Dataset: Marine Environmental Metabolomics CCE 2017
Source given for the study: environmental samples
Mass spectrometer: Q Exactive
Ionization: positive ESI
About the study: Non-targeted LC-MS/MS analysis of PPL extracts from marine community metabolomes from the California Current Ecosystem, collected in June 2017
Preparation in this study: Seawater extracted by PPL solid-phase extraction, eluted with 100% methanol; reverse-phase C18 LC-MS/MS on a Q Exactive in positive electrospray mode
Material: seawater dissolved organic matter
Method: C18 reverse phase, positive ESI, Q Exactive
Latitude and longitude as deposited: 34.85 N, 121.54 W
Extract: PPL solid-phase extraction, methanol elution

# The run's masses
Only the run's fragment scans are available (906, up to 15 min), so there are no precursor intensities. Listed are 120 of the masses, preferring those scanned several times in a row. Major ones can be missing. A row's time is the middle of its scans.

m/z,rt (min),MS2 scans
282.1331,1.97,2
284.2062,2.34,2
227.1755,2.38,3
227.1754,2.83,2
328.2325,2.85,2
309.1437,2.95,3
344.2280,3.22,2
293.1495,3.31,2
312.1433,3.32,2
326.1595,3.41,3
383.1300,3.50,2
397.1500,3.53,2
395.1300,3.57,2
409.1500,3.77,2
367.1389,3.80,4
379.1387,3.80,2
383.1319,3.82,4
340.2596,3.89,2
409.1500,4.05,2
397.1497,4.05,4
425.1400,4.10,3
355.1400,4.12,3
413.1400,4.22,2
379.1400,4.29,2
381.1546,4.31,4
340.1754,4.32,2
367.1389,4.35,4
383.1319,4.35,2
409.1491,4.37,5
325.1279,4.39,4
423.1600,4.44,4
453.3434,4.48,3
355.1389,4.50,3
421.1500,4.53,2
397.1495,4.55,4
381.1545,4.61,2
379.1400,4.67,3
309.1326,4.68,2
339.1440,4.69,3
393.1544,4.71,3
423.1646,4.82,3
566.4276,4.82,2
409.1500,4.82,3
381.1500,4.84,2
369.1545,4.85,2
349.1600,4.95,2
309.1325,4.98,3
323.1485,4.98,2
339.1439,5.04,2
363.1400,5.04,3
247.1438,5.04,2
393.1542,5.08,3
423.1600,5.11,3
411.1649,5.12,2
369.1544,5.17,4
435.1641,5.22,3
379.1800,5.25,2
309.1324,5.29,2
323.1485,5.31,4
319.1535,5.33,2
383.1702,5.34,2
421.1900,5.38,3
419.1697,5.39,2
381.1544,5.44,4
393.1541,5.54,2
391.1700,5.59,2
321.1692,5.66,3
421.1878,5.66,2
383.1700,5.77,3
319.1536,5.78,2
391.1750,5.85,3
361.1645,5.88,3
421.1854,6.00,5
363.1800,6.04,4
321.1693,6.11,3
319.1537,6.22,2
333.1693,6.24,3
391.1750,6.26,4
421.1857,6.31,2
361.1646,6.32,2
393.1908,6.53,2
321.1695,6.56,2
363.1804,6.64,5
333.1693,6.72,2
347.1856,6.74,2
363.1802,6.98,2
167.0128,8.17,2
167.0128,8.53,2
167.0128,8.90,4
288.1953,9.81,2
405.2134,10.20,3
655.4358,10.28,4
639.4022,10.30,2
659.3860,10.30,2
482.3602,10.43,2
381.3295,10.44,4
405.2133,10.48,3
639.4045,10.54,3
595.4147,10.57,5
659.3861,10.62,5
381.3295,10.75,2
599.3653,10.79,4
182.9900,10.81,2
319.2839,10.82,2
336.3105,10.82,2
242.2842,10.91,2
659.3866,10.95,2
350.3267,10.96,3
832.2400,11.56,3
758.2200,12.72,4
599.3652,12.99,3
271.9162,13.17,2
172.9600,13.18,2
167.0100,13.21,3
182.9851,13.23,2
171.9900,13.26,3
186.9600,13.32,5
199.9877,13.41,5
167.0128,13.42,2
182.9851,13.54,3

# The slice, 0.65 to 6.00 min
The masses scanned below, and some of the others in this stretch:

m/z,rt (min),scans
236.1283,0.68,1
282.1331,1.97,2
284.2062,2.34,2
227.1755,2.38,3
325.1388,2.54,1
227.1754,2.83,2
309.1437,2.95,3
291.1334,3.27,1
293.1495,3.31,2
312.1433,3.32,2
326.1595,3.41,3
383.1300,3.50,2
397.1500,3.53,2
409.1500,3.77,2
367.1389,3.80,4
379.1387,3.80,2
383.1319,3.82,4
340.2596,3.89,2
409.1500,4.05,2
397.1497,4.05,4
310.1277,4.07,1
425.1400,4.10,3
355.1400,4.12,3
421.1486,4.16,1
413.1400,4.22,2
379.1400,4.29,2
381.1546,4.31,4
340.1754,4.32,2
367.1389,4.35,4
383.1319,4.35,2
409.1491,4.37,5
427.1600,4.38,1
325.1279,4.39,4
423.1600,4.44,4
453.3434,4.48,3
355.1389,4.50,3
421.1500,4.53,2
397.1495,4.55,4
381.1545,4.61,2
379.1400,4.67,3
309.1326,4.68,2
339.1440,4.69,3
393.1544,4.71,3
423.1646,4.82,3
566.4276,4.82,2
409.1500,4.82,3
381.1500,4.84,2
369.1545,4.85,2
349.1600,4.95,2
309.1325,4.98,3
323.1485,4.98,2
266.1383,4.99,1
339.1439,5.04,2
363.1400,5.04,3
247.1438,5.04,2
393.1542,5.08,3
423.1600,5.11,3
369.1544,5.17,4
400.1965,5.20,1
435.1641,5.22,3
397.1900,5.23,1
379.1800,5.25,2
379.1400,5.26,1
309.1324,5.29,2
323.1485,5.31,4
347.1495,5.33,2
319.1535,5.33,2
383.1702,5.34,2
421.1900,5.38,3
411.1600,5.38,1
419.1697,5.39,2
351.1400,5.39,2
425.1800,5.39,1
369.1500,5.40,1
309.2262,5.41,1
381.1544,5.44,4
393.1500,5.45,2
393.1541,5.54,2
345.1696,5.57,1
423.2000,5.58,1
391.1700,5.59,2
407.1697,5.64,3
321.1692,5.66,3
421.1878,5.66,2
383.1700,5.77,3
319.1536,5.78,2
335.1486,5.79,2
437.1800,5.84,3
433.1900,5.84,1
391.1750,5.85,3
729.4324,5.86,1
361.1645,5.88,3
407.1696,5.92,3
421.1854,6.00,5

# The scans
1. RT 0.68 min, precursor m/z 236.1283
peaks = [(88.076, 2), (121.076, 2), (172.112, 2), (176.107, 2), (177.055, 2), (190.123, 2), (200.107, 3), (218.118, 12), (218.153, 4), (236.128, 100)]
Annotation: Ion formula C13H18NO3+; adduct and structure open.
Peak assignments: m/z 236.128 C13H18NO3+ (precursor) | m/z 218.118 C13H16NO2+ (loss of H2O) | m/z 200.107 C13H14NO+ (loss of 2 H2O) | m/z 190.123 C12H16NO+ (loss of CH2O2) | m/z 177.055 C10H9O3+ (loss of C3H9N) | m/z 176.107 C11H14NO+ (loss of C2H4O2) | m/z 172.112 C12H14N+ (loss of CH2O2 + H2O) | m/z 88.076 C4H10NO+

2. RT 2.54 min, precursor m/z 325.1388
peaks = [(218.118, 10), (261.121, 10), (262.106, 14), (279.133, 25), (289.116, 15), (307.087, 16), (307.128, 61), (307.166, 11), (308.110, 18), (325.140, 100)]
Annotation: Ion formula C15H21N2O6+; adduct and structure open.
Peak assignments: m/z 325.140 C15H21N2O6+ (precursor) | m/z 307.128 C15H19N2O5+ (loss of H2O) | m/z 218.118 C13H16NO2+

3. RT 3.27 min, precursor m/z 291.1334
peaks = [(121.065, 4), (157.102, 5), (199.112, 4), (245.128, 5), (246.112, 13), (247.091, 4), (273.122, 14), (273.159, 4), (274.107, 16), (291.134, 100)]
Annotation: Ion formula C15H19N2O4+; adduct and structure open.
Peak assignments: m/z 291.134 C15H19N2O4+ (precursor) | m/z 274.107 C15H16NO4+ (loss of NH3) | m/z 246.112 C14H16NO3+ (loss of CH3NO) | m/z 199.112 C14H15O+ (loss of CH4N2O3) | m/z 121.065 C8H9O+

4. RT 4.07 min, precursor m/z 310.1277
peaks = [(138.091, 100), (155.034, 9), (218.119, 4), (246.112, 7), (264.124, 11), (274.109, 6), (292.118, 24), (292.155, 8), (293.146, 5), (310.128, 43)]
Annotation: C15H20NO6+; most likely C15H19NO6 as [M+H]+. No structure assigned.
Peak assignments: m/z 310.128 C15H20NO6+ (precursor) | m/z 292.118 C15H18NO5+ (loss of H2O) | m/z 264.124 C14H18NO4+ (loss of CH2O2) | m/z 246.112 C14H16NO3+ (loss of CH2O2 + H2O) | m/z 155.034 C7H7O4+ | m/z 138.091 C8H12NO+

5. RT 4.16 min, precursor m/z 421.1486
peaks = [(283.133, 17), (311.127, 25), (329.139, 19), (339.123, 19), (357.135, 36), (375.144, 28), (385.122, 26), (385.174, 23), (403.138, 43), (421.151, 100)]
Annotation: Ion formula C21H25O9+; adduct and structure open.
Peak assignments: m/z 421.151 C21H25O9+ (precursor) | m/z 403.138 C21H23O8+ (loss of H2O) | m/z 375.144 C20H23O7+ (loss of CH2O2) | m/z 357.135 C20H21O6+ (loss of CH2O2 + H2O) | m/z 339.123 C20H19O5+ | m/z 329.139 C19H21O5+ (loss of C2H4O4) | m/z 311.127 C19H19O4+ | m/z 283.133 C18H19O3+

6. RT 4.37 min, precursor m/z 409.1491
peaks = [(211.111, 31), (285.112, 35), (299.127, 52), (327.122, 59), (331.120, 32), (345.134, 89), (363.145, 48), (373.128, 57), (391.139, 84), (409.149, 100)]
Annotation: Ion formula C20H25O9+; adduct and structure open.
Peak assignments: m/z 409.149 C20H25O9+ (precursor) | m/z 391.139 C20H23O8+ (loss of H2O) | m/z 373.128 C20H21O7+ (loss of 2 H2O) | m/z 363.145 C19H23O7+ (loss of CH2O2) | m/z 345.134 C19H21O6+ (loss of CH2O2 + H2O) | m/z 327.122 C19H19O5+ | m/z 299.127 C18H19O4+ | m/z 285.112 C17H17O4+ | m/z 211.111 C15H15O+

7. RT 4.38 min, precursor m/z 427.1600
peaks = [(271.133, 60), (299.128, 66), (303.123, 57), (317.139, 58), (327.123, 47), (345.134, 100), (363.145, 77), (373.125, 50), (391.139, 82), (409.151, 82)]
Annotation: C20H27O10+; most likely C20H26O10 as [M+H]+. No structure assigned.
Peak assignments: m/z 409.151 C20H25O9+ (loss of H2O) | m/z 391.139 C20H23O8+ (loss of 2 H2O) | m/z 363.145 C19H23O7+ (loss of CH2O2 + H2O) | m/z 345.134 C19H21O6+ | m/z 327.123 C19H19O5+ | m/z 317.139 C18H21O5+ | m/z 303.123 C17H19O5+ | m/z 299.128 C18H19O4+ | m/z 271.133 C17H19O3+

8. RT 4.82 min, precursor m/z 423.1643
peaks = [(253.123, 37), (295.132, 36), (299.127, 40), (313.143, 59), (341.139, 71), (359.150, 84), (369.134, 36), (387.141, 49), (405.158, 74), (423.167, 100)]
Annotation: C21H27O9+; most likely C21H26O9 as [M+H]+. No structure assigned. Class: Prenol lipids.
Peak assignments: m/z 423.167 C21H27O9+ (precursor) | m/z 369.134 C21H21O6+ (loss of 3 H2O) | m/z 359.150 C20H23O6+ (loss of CH2O2 + H2O) | m/z 341.139 C20H21O5+ | m/z 313.143 C19H21O4+ | m/z 299.127 C18H19O4+ | m/z 253.123 C17H17O2+

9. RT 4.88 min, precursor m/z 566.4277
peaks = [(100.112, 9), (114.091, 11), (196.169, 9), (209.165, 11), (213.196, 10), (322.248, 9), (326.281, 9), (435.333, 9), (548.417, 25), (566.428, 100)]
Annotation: C30H56N5O5+; most likely C30H55N5O5 as [M+H]+. No structure assigned.
Peak assignments: m/z 566.428 C30H56N5O5+ (precursor) | m/z 548.417 C30H54N5O4+ (loss of H2O) | m/z 435.333 C24H43N4O3+ | m/z 326.281 C18H36N3O2+ | m/z 322.248 C18H32N3O2+ | m/z 213.196 C12H25N2O+ | m/z 209.165 C12H21N2O+ | m/z 196.169 C12H22NO+ | m/z 114.091 C6H12NO+ | m/z 100.112 C6H14N+

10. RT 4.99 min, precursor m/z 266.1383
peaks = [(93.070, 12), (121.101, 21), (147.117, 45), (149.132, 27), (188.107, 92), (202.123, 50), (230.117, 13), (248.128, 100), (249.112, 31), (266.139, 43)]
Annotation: Ion formula C14H20NO4+; adduct and structure open.
Peak assignments: m/z 266.139 C14H20NO4+ (precursor) | m/z 249.112 C14H17O4+ (loss of NH3) | m/z 248.128 C14H18NO3+ (loss of H2O) | m/z 230.117 C14H16NO2+ (loss of 2 H2O) | m/z 202.123 C13H16NO+ (loss of CH2O2 + H2O) | m/z 188.107 C12H14NO+ (loss of C2H6O3) | m/z 149.132 C11H17+ | m/z 147.117 C11H15+ | m/z 121.101 C9H13+ | m/z 93.070 C7H9+

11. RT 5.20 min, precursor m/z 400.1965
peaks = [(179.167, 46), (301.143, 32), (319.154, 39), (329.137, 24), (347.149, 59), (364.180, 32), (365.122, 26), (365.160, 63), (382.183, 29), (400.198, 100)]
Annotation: Ion formula C19H30NO8+; adduct and structure open.
Peak assignments: m/z 400.198 C19H30NO8+ (precursor) | m/z 365.160 C19H25O7+ (loss of H2O + NH3) | m/z 347.149 C19H23O6+ (loss of 2 H2O + NH3) | m/z 329.137 C19H21O5+ | m/z 319.154 C18H23O5+ | m/z 301.143 C18H21O4+

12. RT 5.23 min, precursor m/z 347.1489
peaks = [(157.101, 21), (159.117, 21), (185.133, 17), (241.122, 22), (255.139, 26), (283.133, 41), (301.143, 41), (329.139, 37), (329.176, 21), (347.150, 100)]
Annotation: Ion formula C19H23O6+; adduct and structure open.
Peak assignments: m/z 347.150 C19H23O6+ (precursor) | m/z 329.139 C19H21O5+ (loss of H2O) | m/z 301.143 C18H21O4+ (loss of CH2O2) | m/z 283.133 C18H19O3+ (loss of CH2O2 + H2O) | m/z 255.139 C17H19O2+ (loss of C2H4O4) | m/z 241.122 C16H17O2+ | m/z 185.133 C14H17+ | m/z 159.117 C12H15+

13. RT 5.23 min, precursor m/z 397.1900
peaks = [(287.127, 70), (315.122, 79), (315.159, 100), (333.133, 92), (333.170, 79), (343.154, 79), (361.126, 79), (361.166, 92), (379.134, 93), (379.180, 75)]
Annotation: Reads as calcium adduct ion (CaC16H36NO5Cl+).

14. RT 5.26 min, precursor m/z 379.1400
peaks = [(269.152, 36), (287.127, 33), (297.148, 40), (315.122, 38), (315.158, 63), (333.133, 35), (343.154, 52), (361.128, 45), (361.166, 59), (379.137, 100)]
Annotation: Ion formula C19H23O8+; adduct and structure open.
Peak assignments: m/z 379.137 C19H23O8+ (precursor) | m/z 361.128 C19H21O7+ (loss of H2O) | m/z 333.133 C18H21O6+ (loss of CH2O2) | m/z 315.122 C18H19O5+ (loss of CH2O2 + H2O) | m/z 287.127 C17H19O4+ (loss of C2H4O4)

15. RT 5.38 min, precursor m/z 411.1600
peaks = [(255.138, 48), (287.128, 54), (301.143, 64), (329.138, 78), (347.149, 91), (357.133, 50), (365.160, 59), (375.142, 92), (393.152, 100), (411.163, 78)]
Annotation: Likely metal adduct ion.

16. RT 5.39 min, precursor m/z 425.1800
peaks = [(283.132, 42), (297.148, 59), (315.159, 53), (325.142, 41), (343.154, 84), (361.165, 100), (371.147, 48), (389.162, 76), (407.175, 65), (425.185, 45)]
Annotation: C21H29O9+; most likely C21H28O9 as [M+H]+. No structure assigned. Class: Prenol lipids.
Peak assignments: m/z 425.185 C21H29O9+ (precursor) | m/z 361.165 C20H25O6+ (loss of CH2O2 + H2O) | m/z 343.154 C20H23O5+ | m/z 315.159 C19H23O4+ | m/z 297.148 C19H21O3+ | m/z 283.132 C18H19O3+

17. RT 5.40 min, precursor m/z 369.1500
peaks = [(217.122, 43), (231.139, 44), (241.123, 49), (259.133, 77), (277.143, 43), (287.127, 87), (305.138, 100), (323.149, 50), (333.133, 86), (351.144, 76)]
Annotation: No confident match or formula.

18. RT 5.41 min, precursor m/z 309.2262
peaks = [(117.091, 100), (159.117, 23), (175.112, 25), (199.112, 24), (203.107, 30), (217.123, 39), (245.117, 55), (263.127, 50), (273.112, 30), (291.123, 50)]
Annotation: C15H33O6+; most likely C15H32O6 as [M+H]+. No structure assigned. Much of the strong signal is not assigned to this ion.

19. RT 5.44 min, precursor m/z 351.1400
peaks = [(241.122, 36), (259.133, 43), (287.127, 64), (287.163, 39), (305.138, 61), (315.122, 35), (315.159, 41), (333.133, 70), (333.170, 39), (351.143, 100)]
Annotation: Not annotated.

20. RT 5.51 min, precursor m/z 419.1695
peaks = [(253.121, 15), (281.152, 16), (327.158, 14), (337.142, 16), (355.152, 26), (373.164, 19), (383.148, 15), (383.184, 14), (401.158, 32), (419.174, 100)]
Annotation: Losses from the precursor: 2 H2O to 383.148, CH2O2 to 373.164.

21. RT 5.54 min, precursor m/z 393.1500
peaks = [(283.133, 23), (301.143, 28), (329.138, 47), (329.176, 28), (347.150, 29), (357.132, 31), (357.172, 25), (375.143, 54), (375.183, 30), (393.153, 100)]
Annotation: Reads as calcium adduct ion (CaC15H31NO6S+).

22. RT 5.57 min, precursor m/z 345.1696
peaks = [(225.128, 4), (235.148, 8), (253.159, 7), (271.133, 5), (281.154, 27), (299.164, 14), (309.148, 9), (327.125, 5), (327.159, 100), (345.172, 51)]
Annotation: Ion formula C20H25O5+; adduct and structure open.
Peak assignments: m/z 345.172 C20H25O5+ (precursor) | m/z 327.159 C20H23O4+ (loss of H2O) | m/z 309.148 C20H21O3+ (loss of 2 H2O) | m/z 299.164 C19H23O3+ (loss of CH2O2) | m/z 281.154 C19H21O2+ (loss of CH2O2 + H2O) | m/z 271.133 C17H19O3+ (loss of C3H6O2) | m/z 253.159 C18H21O+ (loss of C2H4O4) | m/z 235.148 C18H19+ | m/z 225.128 C16H17O+

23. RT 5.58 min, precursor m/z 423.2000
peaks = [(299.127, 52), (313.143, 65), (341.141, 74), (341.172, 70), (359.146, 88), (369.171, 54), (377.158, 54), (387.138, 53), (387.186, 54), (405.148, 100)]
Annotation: Tentative composition C22H31O8+. Another ion of the same compound would help confirm this.
Peak assignments: m/z 369.171 C22H25O5+ (loss of 3 H2O) | m/z 313.143 C19H21O4+

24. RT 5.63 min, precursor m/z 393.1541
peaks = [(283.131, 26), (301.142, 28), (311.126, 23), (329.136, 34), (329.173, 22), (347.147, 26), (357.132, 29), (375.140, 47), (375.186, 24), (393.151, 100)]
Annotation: Not annotated.

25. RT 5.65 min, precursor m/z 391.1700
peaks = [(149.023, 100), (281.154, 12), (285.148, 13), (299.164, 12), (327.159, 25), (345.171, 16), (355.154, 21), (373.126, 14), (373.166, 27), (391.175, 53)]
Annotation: No annotation.

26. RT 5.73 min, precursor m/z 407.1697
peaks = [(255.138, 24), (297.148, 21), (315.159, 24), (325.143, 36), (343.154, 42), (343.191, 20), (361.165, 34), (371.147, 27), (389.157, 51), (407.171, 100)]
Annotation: C21H27O8+; most likely C21H26O8 as [M+H]+. No structure assigned.
Peak assignments: m/z 407.171 C21H27O8+ (precursor) | m/z 361.165 C20H25O6+ (loss of CH2O2) | m/z 343.154 C20H23O5+ (loss of CH2O2 + H2O) | m/z 325.143 C20H21O4+ | m/z 315.159 C19H23O4+ (loss of C2H4O4) | m/z 297.148 C19H21O3+ | m/z 255.138 C17H19O2+

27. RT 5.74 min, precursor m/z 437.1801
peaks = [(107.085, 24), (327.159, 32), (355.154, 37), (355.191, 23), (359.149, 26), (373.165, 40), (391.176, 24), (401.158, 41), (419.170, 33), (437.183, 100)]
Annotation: Ion formula C22H29O9+; adduct and structure open.
Peak assignments: m/z 437.183 C22H29O9+ (precursor) | m/z 419.170 C22H27O8+ (loss of H2O) | m/z 391.176 C21H27O7+ (loss of CH2O2) | m/z 373.165 C21H25O6+ (loss of CH2O2 + H2O) | m/z 359.149 C20H23O6+ (loss of C2H6O3) | m/z 355.154 C21H23O5+ | m/z 327.159 C20H23O4+ | m/z 107.085 C8H11+

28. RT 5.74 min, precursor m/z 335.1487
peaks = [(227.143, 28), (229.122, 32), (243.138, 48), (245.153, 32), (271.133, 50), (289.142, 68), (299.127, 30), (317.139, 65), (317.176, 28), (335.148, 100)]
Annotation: C18H23O6+; most likely C18H22O6 as [M+H]+. No structure assigned.
Peak assignments: m/z 335.148 C18H23O6+ (precursor) | m/z 317.139 C18H21O5+ (loss of H2O) | m/z 299.127 C18H19O4+ (loss of 2 H2O) | m/z 271.133 C17H19O3+ (loss of CH2O2 + H2O) | m/z 245.153 C16H21O2+ (loss of C2H2O4) | m/z 243.138 C16H19O2+ (loss of C2H4O4) | m/z 229.122 C15H17O2+ | m/z 227.143 C16H19O+

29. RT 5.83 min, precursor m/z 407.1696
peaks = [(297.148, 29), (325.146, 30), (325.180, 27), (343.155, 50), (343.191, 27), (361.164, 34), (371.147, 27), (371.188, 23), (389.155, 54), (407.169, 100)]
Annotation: C21H27O8+; most likely C21H26O8 as [M+H]+. No structure assigned.
Peak assignments: m/z 407.169 C21H27O8+ (precursor) | m/z 361.164 C20H25O6+ (loss of CH2O2) | m/z 343.155 C20H23O5+ (loss of CH2O2 + H2O) | m/z 297.148 C19H21O3+

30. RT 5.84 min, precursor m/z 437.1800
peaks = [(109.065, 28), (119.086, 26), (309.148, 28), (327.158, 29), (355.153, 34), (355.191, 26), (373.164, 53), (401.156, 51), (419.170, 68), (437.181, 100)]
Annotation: C22H29O9+; most likely C22H28O9 as [M+H]+. No structure assigned.
Peak assignments: m/z 437.181 C22H29O9+ (precursor) | m/z 419.170 C22H27O8+ (loss of H2O) | m/z 373.164 C21H25O6+ (loss of CH2O2 + H2O) | m/z 355.153 C21H23O5+ | m/z 327.158 C20H23O4+ | m/z 119.086 C9H11+ | m/z 109.065 C7H9O+

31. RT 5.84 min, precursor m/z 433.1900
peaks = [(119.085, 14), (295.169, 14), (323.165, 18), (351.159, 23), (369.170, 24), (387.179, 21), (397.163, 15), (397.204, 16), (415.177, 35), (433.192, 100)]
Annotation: Fragments with one fitting formula: 119.085 C9H11+.

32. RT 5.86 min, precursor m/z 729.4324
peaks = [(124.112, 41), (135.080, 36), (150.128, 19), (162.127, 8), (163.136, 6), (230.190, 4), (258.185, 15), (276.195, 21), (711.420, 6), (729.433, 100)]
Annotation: Tentative composition C40H61N2O10+.
Peak assignments: m/z 729.433 C40H61N2O10+ (precursor) | m/z 711.420 C40H59N2O9+ (loss of H2O) | m/z 276.195 C17H26NO2+ | m/z 258.185 C17H24NO+ | m/z 230.190 C16H24N+ | m/z 163.136 C11H17N+• | m/z 162.127 C11H16N+ | m/z 150.128 C10H16N+ | m/z 135.080 C9H11O+ | m/z 124.112 C8H14N+

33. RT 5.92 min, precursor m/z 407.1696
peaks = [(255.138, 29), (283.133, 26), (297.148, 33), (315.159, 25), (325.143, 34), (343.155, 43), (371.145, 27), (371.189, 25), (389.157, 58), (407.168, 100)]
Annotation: C21H27O8+; most likely C21H26O8 as [M+H]+. No structure assigned.
Peak assignments: m/z 407.168 C21H27O8+ (precursor) | m/z 343.155 C20H23O5+ (loss of CH2O2 + H2O) | m/z 325.143 C20H21O4+ | m/z 315.159 C19H23O4+ (loss of C2H4O4) | m/z 297.148 C19H21O3+ | m/z 283.133 C18H19O3+ | m/z 255.138 C17H19O2+

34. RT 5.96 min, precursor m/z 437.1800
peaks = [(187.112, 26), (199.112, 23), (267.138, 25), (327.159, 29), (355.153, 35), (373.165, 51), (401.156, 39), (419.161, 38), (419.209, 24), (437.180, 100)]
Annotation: C22H29O9+; most likely C22H28O9 as [M+H]+. No structure assigned. Class: Prenol lipids.
Peak assignments: m/z 437.180 C22H29O9+ (precursor) | m/z 373.165 C21H25O6+ (loss of CH2O2 + H2O) | m/z 327.159 C20H23O4+ | m/z 267.138 C18H19O2+ | m/z 199.112 C14H15O+ | m/z 187.112 C13H15O+

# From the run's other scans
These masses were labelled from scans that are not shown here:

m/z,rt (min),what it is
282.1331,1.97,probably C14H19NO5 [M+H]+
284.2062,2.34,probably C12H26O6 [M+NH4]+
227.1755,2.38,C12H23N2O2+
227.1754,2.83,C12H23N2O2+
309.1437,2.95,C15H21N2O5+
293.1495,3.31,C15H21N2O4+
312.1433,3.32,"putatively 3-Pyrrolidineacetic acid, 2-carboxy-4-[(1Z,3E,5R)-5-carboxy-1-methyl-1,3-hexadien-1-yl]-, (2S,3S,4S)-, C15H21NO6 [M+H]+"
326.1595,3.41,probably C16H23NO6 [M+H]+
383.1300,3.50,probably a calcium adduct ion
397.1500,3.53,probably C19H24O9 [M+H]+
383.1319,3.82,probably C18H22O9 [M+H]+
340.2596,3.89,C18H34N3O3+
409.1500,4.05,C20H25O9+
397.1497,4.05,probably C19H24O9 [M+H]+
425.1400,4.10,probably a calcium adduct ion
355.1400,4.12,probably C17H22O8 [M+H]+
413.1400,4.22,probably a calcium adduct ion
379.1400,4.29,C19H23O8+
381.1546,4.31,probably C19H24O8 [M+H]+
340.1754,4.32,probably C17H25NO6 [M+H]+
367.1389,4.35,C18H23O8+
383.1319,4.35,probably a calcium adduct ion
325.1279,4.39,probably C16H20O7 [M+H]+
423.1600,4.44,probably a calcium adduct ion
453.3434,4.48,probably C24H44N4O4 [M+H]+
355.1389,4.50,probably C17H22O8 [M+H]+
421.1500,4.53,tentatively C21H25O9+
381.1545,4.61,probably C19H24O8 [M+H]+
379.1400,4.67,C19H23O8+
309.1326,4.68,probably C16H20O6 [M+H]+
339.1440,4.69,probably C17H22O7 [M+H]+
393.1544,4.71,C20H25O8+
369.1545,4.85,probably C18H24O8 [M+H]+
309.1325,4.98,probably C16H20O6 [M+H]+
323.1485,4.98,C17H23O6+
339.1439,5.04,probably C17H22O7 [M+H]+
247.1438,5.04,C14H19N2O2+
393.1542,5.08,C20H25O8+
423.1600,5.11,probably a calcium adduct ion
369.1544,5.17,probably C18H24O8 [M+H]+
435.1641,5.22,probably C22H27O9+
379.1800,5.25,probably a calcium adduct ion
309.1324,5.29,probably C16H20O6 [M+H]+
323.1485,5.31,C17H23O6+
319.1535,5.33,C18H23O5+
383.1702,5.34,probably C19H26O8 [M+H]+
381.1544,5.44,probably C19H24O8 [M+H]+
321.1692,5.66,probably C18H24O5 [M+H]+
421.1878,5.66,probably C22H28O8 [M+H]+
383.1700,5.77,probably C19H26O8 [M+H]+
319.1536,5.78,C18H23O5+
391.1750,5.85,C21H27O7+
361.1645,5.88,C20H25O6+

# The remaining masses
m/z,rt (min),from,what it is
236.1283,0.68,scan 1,C13H18NO3+
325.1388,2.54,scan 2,C15H21N2O6+
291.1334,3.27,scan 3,C15H19N2O4+
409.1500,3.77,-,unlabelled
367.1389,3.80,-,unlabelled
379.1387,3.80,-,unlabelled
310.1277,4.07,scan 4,probably C15H19NO6 [M+H]+
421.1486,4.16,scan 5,C21H25O9+
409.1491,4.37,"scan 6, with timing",probably [M+H-H2O]+ of the molecule that gives 427.1600 (C20H26O10)
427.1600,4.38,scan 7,probably C20H26O10 [M+H]+
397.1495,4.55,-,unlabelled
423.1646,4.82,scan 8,probably C21H26O9 [M+H]+
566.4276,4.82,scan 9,probably C30H55N5O5 [M+H]+
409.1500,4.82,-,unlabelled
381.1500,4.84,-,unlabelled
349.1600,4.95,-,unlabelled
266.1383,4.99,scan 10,C14H20NO4+
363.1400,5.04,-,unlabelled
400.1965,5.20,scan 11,C19H30NO8+
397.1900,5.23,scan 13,probably a calcium adduct ion
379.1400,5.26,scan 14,C19H23O8+
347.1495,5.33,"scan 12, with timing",probably [M+H-2H2O]+ of the molecule that gives 383.1702 (C19H26O8)
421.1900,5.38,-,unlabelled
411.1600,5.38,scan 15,probably a metal adduct ion
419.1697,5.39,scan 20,unlabelled
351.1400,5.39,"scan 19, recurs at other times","unlabelled (perhaps background, or a peak's tail)"
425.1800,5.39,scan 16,probably C21H28O9 [M+H]+
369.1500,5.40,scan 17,unlabelled
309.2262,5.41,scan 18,probably C15H32O6 [M+H]+ (the spectrum may be mixed)
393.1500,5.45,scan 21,probably a calcium adduct ion
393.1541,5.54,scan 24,unlabelled
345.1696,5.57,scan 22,C20H25O5+
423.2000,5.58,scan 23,tentatively C22H31O8+
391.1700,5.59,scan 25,unlabelled
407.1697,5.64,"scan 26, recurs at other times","probably C21H26O8 [M+H]+ (perhaps background, or a peak's tail)"
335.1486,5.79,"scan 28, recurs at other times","probably C18H22O6 [M+H]+ (perhaps background, or a peak's tail)"
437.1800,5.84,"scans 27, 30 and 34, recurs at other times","probably C22H28O9 [M+H]+ (perhaps background, or a peak's tail)"
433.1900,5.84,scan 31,unlabelled
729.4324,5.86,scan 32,tentatively C40H61N2O10+
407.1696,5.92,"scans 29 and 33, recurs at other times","probably C21H26O8 [M+H]+ (perhaps background, or a peak's tail)"
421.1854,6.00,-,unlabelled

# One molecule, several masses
- At 4.38 min, 2 masses probably come from one molecule, C20H26O10: 427.1600 [M+H]+ and 409.1491 [M+H-H2O]+.
- At 5.34 min, 2 masses probably come from one molecule, C19H26O8: 383.1702 [M+H]+ and 347.1495 [M+H-2H2O]+.